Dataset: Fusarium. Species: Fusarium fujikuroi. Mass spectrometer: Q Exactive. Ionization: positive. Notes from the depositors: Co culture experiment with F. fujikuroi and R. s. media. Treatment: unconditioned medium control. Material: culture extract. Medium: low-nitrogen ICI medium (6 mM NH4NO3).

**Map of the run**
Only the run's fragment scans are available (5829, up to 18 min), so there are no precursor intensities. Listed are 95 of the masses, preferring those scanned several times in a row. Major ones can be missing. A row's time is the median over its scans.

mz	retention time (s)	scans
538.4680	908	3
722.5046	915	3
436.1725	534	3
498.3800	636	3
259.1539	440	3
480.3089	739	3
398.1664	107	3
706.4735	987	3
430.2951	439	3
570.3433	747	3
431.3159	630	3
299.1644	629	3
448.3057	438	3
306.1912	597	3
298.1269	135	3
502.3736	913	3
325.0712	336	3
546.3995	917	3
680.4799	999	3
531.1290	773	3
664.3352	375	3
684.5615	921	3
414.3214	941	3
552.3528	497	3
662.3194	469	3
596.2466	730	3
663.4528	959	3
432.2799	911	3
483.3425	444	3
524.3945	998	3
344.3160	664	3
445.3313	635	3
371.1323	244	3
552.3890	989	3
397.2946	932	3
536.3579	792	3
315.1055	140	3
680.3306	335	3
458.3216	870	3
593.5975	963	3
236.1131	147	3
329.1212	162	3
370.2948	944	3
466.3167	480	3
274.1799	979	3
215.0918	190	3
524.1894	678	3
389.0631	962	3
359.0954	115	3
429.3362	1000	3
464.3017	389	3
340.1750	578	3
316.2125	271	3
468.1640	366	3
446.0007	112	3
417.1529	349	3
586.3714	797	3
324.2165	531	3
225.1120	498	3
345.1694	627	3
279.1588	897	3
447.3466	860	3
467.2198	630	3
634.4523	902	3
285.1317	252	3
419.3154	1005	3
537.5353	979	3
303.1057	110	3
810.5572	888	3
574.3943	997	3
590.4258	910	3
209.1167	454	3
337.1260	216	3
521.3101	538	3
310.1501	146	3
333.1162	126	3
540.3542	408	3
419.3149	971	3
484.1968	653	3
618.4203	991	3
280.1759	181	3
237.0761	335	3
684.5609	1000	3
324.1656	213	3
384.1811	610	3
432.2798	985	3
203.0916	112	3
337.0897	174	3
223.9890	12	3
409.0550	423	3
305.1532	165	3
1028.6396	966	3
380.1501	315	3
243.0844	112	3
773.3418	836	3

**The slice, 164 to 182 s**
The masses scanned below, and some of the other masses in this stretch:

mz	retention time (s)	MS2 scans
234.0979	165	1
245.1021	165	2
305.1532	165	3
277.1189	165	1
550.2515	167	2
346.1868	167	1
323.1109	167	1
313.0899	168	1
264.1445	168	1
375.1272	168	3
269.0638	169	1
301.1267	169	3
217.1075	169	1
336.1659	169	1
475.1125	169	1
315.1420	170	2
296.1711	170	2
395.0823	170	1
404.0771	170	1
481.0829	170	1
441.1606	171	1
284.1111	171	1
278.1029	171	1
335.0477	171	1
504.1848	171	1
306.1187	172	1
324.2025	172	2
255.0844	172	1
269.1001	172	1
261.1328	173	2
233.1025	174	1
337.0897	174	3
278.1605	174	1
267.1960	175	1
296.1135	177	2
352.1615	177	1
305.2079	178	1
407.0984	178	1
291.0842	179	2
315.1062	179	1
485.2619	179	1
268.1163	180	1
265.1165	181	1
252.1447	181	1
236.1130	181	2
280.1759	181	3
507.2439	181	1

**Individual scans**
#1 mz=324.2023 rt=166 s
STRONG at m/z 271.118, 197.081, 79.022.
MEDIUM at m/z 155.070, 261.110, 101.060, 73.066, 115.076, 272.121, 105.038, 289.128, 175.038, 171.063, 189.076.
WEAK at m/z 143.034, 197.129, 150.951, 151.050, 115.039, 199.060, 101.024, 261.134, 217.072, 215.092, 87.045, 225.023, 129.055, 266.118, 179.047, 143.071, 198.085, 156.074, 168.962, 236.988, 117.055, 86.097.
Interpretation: Ion formula probably C14H30NO7+. The call may need more than this one scan.

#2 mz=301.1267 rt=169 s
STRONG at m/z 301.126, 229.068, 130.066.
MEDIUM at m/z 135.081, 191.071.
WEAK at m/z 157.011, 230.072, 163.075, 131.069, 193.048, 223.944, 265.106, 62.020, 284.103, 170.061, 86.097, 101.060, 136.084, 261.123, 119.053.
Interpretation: Ion formula probably C12H22NaO7+. This ion alone may not settle the call. (p = 0.68).
Fragment ions:
- 301.126 C12H22NaO7+ precursor
- 229.068 C8H14NaO6+ (loss of C4H8O)
- 191.071 C11H11O3+
- 163.075 C10H11O2+
- 157.011 C4H6NaO5+
- 135.081 C9H11O+

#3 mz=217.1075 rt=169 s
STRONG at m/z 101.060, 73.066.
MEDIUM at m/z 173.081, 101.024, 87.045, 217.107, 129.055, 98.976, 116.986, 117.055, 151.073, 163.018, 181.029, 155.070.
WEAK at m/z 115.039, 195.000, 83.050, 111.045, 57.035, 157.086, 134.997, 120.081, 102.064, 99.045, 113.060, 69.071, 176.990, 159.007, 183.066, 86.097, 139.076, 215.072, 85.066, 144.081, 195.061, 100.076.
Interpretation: Tentative formulas, best first: C10H17O5+, score 0.56. The first would be C10H16O5 as [M+H]+. Under C10H17O5+: peaks explained: 183.066 C9H11O4+, 173.081 C8H13O4+, 157.086 C8H13O3+, 155.070 C8H11O3+, 139.076 C8H11O2+, 129.055 C6H9O3+, 117.055 C5H9O3+, 115.039 C5H7O3+, 113.060 C6H9O2+, 111.045 C6H7O2+, 101.060 C5H9O2+, 101.024 C4H5O3+, 99.045 C5H7O2+, 87.045 C4H7O2+, 85.066 C5H9O+, 83.050 C5H7O+, 73.066 C4H9O+, 69.071 C5H9+, 57.035 C3H5O+. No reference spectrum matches.

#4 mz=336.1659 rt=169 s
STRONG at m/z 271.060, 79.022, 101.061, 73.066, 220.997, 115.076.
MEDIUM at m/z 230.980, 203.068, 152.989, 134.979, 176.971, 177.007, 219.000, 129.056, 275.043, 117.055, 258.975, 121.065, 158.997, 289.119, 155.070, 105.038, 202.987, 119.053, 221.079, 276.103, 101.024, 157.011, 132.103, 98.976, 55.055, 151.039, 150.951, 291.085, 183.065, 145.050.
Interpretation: Ion formula probably C14H26NO8+. A better scan would help confirm this. Some main peaks are unassigned, so the spectrum may be mixed.

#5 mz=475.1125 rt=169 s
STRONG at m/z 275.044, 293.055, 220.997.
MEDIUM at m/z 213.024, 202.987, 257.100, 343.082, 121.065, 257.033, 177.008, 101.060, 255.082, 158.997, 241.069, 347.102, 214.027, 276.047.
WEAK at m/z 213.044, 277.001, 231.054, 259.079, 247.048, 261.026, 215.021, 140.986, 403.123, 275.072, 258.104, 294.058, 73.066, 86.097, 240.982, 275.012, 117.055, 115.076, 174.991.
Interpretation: Probably not a sample metabolite as such: iron adduct ion, FeC16H27N4O9+. (p = 0.53)

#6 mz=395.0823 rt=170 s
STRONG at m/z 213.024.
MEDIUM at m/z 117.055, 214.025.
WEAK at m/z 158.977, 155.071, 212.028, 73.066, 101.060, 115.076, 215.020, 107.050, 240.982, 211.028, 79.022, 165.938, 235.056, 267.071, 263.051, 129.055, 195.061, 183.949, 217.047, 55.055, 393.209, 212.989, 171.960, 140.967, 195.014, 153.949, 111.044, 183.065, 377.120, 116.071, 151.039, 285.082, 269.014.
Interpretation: Small ions: 117.055 C5H9O3+, 115.076 C6H11O2+, 107.050 C7H7O+, 101.060 C5H9O2+. Formula: undetermined. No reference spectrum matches.

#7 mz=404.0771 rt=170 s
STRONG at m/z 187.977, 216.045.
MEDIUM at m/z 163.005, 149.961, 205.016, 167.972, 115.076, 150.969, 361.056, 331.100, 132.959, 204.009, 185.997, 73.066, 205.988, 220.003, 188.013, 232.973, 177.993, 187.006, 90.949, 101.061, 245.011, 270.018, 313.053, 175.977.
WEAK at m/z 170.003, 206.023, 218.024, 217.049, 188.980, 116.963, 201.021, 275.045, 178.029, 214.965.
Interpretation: Probably not a sample metabolite as such: iron adduct ion, FeC16H23NO6Na+. (p = 0.75)

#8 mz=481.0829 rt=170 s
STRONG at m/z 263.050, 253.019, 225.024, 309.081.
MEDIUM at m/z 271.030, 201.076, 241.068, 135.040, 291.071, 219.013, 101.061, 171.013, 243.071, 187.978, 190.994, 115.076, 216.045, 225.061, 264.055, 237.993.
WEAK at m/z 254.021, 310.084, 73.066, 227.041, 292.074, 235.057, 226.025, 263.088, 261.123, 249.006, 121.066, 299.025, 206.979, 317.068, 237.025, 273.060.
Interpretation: Small ions: 115.076 C6H11O2+, 101.061 C5H9O2+. Formula: undetermined. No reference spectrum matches.

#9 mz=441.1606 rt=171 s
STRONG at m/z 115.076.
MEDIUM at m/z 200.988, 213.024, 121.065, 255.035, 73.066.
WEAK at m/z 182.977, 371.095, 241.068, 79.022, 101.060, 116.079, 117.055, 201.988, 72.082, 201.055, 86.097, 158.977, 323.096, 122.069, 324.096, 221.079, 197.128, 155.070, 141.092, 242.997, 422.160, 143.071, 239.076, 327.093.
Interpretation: Small ions: 121.065 C8H9O+, 115.076 C6H11O2+, 101.060 C5H9O2+. Formula: undetermined. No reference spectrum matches.

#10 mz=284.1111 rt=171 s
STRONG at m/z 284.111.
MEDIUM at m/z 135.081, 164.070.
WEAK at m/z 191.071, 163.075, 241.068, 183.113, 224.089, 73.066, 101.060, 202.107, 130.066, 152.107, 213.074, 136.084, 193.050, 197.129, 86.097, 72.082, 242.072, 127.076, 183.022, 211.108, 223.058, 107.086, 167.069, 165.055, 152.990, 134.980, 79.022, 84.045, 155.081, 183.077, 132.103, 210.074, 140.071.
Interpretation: Small ions: 130.066 C9H8N+, 127.076 C7H11O2+, 107.086 C8H11+, 101.060 C5H9O2+, 86.097 C5H12N+, 84.045 C4H6NO+, 73.066 C4H9O+. Formula: undetermined. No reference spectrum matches.

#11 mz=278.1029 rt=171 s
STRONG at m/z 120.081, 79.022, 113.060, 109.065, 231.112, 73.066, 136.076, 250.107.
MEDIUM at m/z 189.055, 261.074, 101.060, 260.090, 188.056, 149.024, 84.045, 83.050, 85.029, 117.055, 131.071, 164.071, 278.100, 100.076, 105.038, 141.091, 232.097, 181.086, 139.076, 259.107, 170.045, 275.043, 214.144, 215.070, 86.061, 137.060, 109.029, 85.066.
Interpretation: Ion formula probably C14H16NO5+. A better scan would help confirm this. (p = 0.85).
Fragment ions:
- 250.107 C13H16NO4+ (loss of CO)
- 232.097 C13H14NO3+ (loss of CH2O2)
- 215.070 C13H11O3+ (loss of CH5NO2)
- 189.055 C11H9O3+ (loss of C3H7NO2)
- 188.056 C7H10NO5+ (loss of C7H6)
- 181.086 C10H13O3+ (loss of C4H3NO2)
- 170.045 C7H8NO4+
- 164.071 C9H10NO2+
- 149.024 C8H5O3+
- 141.091 C8H13O2+
- 139.076 C8H11O2+
- 137.060 C8H9O2+
- 136.076 C8H10NO+
- 131.071 C6H11O3+
- 120.081 C8H10N+
- 117.055 C5H9O3+
- 113.060 C6H9O2+
- 109.065 C7H9O+
- 109.029 C6H5O2+
- 101.060 C5H9O2+
- 100.076 C5H10NO+
- 86.061 C4H8NO+
- 85.066 C5H9O+
- 85.029 C4H5O2+
- 84.045 C4H6NO+
- 83.050 C5H7O+
- 73.066 C4H9O+

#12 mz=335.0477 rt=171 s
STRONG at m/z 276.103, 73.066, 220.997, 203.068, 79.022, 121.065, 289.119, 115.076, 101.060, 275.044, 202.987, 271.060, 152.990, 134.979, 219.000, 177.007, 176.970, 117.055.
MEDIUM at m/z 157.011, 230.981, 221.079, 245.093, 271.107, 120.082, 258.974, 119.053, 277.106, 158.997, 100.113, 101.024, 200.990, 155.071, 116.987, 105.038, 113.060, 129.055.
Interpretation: Small ions: 155.071 C8H11O3+, 129.055 C6H9O3+, 121.065 C8H9O+, 120.082 C8H10N+, 117.055 C5H9O3+, 115.076 C6H11O2+, 113.060 C6H9O2+, 101.060 C5H9O2+, 101.024 C4H5O3+, 100.113 C6H14N+, 73.066 C4H9O+. Commonly read as 120.082 (phenylalanine immonium), though other structures fit. Formula: undetermined. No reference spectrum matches.

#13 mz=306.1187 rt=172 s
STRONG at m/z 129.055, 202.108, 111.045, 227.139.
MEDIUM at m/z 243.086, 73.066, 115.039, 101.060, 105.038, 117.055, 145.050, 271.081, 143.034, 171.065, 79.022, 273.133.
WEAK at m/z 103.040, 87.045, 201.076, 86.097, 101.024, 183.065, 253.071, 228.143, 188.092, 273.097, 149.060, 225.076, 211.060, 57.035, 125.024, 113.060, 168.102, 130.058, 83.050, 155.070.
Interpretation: Tentative formulas, best first: C12H20NO8+, score 0.74. Under C12H20NO8+: fragments: 271.081 C12H15O7+, 253.071 C12H13O6+, 243.086 C11H15O6+, 225.076 C11H13O5+, 202.108 C9H16NO4+, 201.076 C9H13O5+, 188.092 C8H14NO4+, 183.065 C9H11O4+, 171.065 C8H11O4+, 149.060 C9H9O2+, 145.050 C6H9O4+, 143.034 C6H7O4+, 129.055 C6H9O3+, 117.055 C5H9O3+, 115.039 C5H7O3+, 111.045 C6H7O2+, 103.040 C4H7O3+, 101.060 C5H9O2+, 101.024 C4H5O3+, 87.045 C4H7O2+, 73.066 C4H9O+. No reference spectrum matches.

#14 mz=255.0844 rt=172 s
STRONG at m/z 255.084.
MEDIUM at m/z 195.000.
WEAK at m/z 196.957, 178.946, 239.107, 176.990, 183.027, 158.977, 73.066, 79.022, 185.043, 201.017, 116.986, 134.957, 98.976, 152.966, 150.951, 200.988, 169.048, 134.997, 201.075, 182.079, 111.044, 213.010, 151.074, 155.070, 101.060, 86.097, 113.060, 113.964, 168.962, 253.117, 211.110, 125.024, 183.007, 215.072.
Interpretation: Ion formula probably C10H16NaO6+. This ion alone may not settle the call.

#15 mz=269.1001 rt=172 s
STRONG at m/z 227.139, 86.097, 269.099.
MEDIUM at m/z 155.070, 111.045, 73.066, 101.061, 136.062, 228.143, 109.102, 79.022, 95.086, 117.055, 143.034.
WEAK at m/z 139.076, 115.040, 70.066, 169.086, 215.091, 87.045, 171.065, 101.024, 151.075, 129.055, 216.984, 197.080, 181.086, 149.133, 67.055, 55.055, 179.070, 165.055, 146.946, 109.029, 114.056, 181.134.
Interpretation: Small ions: 136.062 C5H6N5+, 129.055 C6H9O3+, 117.055 C5H9O3+, 115.040 C5H7O3+, 114.056 C5H8NO2+, 111.045 C6H7O2+, 109.102 C8H13+, 101.061 C5H9O2+, 101.024 C4H5O3+, 95.086 C7H11+, 87.045 C4H7O2+, 86.097 C5H12N+, 70.066 C4H8N+. Commonly read as 136.062 (protonated adenine), 86.097 (leucine or isoleucine immonium), though other structures fit. Formula: undetermined. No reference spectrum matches.

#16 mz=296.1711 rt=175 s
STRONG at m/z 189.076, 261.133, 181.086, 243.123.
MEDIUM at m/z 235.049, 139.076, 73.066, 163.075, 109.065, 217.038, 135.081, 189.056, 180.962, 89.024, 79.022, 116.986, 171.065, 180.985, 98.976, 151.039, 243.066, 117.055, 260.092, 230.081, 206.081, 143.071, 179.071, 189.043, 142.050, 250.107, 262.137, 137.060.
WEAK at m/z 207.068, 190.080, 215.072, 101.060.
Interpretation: C12H26NO7+; most likely C12H22O7 as [M+NH4]+. No structure assigned. (p = 0.82).
Fragment ions:
- 261.133 C12H21O6+ (loss of H2O + NH3)
- 243.123 C12H19O5+ (loss of 2 H2O + NH3)
- 181.086 C10H13O3+
- 179.071 C10H11O3+
- 163.075 C10H11O2+
- 151.039 C8H7O3+
- 143.071 C7H11O3+
- 139.076 C8H11O2+
- 137.060 C8H9O2+
- 135.081 C9H11O+
- 117.055 C5H9O3+
- 109.065 C7H9O+
- 101.060 C5H9O2+
- 89.024 C3H5O3+
- 73.066 C4H9O+

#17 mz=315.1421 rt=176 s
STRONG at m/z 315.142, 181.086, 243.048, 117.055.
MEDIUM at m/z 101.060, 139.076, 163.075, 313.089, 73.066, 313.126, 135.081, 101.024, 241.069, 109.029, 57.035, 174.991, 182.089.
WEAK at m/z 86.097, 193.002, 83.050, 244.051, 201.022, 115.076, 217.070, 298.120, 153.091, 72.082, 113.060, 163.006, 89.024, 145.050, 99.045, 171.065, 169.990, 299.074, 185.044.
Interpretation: Small ions: 135.081 C9H11O+, 117.055 C5H9O3+, 115.076 C6H11O2+, 113.060 C6H9O2+, 109.029 C6H5O2+, 101.060 C5H9O2+, 101.024 C4H5O3+, 99.045 C5H7O2+, 89.024 C3H5O3+, 86.097 C5H12N+, 83.050 C5H7O+, 73.066 C4H9O+, 72.082 C4H10N+. Formula: undetermined. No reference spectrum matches.

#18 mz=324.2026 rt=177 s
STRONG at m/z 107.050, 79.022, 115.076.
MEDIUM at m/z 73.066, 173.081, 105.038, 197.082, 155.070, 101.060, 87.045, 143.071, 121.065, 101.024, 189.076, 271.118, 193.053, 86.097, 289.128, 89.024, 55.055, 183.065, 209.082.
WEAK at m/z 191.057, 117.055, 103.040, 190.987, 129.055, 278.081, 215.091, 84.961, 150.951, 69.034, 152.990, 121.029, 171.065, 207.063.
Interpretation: Small ions: 121.065 C8H9O+, 117.055 C5H9O3+, 115.076 C6H11O2+, 107.050 C7H7O+, 103.040 C4H7O3+, 101.060 C5H9O2+, 101.024 C4H5O3+, 89.024 C3H5O3+, 87.045 C4H7O2+, 86.097 C5H12N+, 69.034 C4H5O+. Formula: undetermined. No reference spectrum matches.

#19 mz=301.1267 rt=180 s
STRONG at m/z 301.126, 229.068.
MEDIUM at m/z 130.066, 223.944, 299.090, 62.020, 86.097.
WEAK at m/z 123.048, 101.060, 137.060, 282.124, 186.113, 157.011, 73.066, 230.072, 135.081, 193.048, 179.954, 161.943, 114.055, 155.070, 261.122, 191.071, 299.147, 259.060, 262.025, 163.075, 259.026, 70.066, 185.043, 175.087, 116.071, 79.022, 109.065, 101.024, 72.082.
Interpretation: Comes out with scan 16, and the two masses fit one molecule, C12H22O7, as [M+NH4]+ there and [M+Na]+ here. Without that clue: Small ions: 135.081 C9H11O+, 130.066 C9H8N+, 114.055 C5H8NO2+, 101.060 C5H9O2+, 86.097 C5H12N+, 73.066 C4H9O+. Commonly read as 130.066 (indole methylene), though other structures fit. Formula: undetermined. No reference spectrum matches.

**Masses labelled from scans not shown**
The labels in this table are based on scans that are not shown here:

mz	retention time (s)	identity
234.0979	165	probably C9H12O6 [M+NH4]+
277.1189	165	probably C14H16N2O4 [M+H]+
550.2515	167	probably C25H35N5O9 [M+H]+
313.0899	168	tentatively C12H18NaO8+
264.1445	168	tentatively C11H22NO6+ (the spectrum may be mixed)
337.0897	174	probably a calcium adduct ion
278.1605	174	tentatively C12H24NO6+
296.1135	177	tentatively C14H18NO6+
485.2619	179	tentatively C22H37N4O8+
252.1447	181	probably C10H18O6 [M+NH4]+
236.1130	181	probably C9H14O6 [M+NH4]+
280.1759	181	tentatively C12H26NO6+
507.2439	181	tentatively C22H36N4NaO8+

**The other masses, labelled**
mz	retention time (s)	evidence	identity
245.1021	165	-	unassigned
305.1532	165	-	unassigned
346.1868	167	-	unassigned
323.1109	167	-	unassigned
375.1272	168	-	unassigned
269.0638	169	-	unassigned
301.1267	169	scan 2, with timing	probably [M+Na]+ of the molecule that gives 296.1711 (C12H22O7)
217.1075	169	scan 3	unassigned
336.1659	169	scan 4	tentatively C14H26NO8+ (the spectrum may be mixed)
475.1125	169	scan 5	probably an iron adduct ion
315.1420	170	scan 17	unassigned
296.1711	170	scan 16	probably C12H22O7 [M+NH4]+
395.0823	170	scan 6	unassigned
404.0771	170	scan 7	probably an iron adduct ion
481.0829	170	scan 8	unassigned
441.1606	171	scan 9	unassigned
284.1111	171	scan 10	unassigned
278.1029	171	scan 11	tentatively C14H16NO5+
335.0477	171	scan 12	unassigned
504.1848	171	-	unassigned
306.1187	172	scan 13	unassigned
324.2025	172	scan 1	tentatively C14H30NO7+
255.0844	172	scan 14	tentatively C10H16NaO6+
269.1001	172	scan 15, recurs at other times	unassigned (perhaps background, or a peak's tail)
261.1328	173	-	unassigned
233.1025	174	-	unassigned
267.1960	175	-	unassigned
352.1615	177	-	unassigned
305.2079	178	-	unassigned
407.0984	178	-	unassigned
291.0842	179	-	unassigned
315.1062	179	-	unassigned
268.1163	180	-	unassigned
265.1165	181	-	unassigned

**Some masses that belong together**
- At 170 s, 2 masses probably come from one molecule, C12H22O7: 296.1711 [M+NH4]+ and 301.1267 [M+Na]+.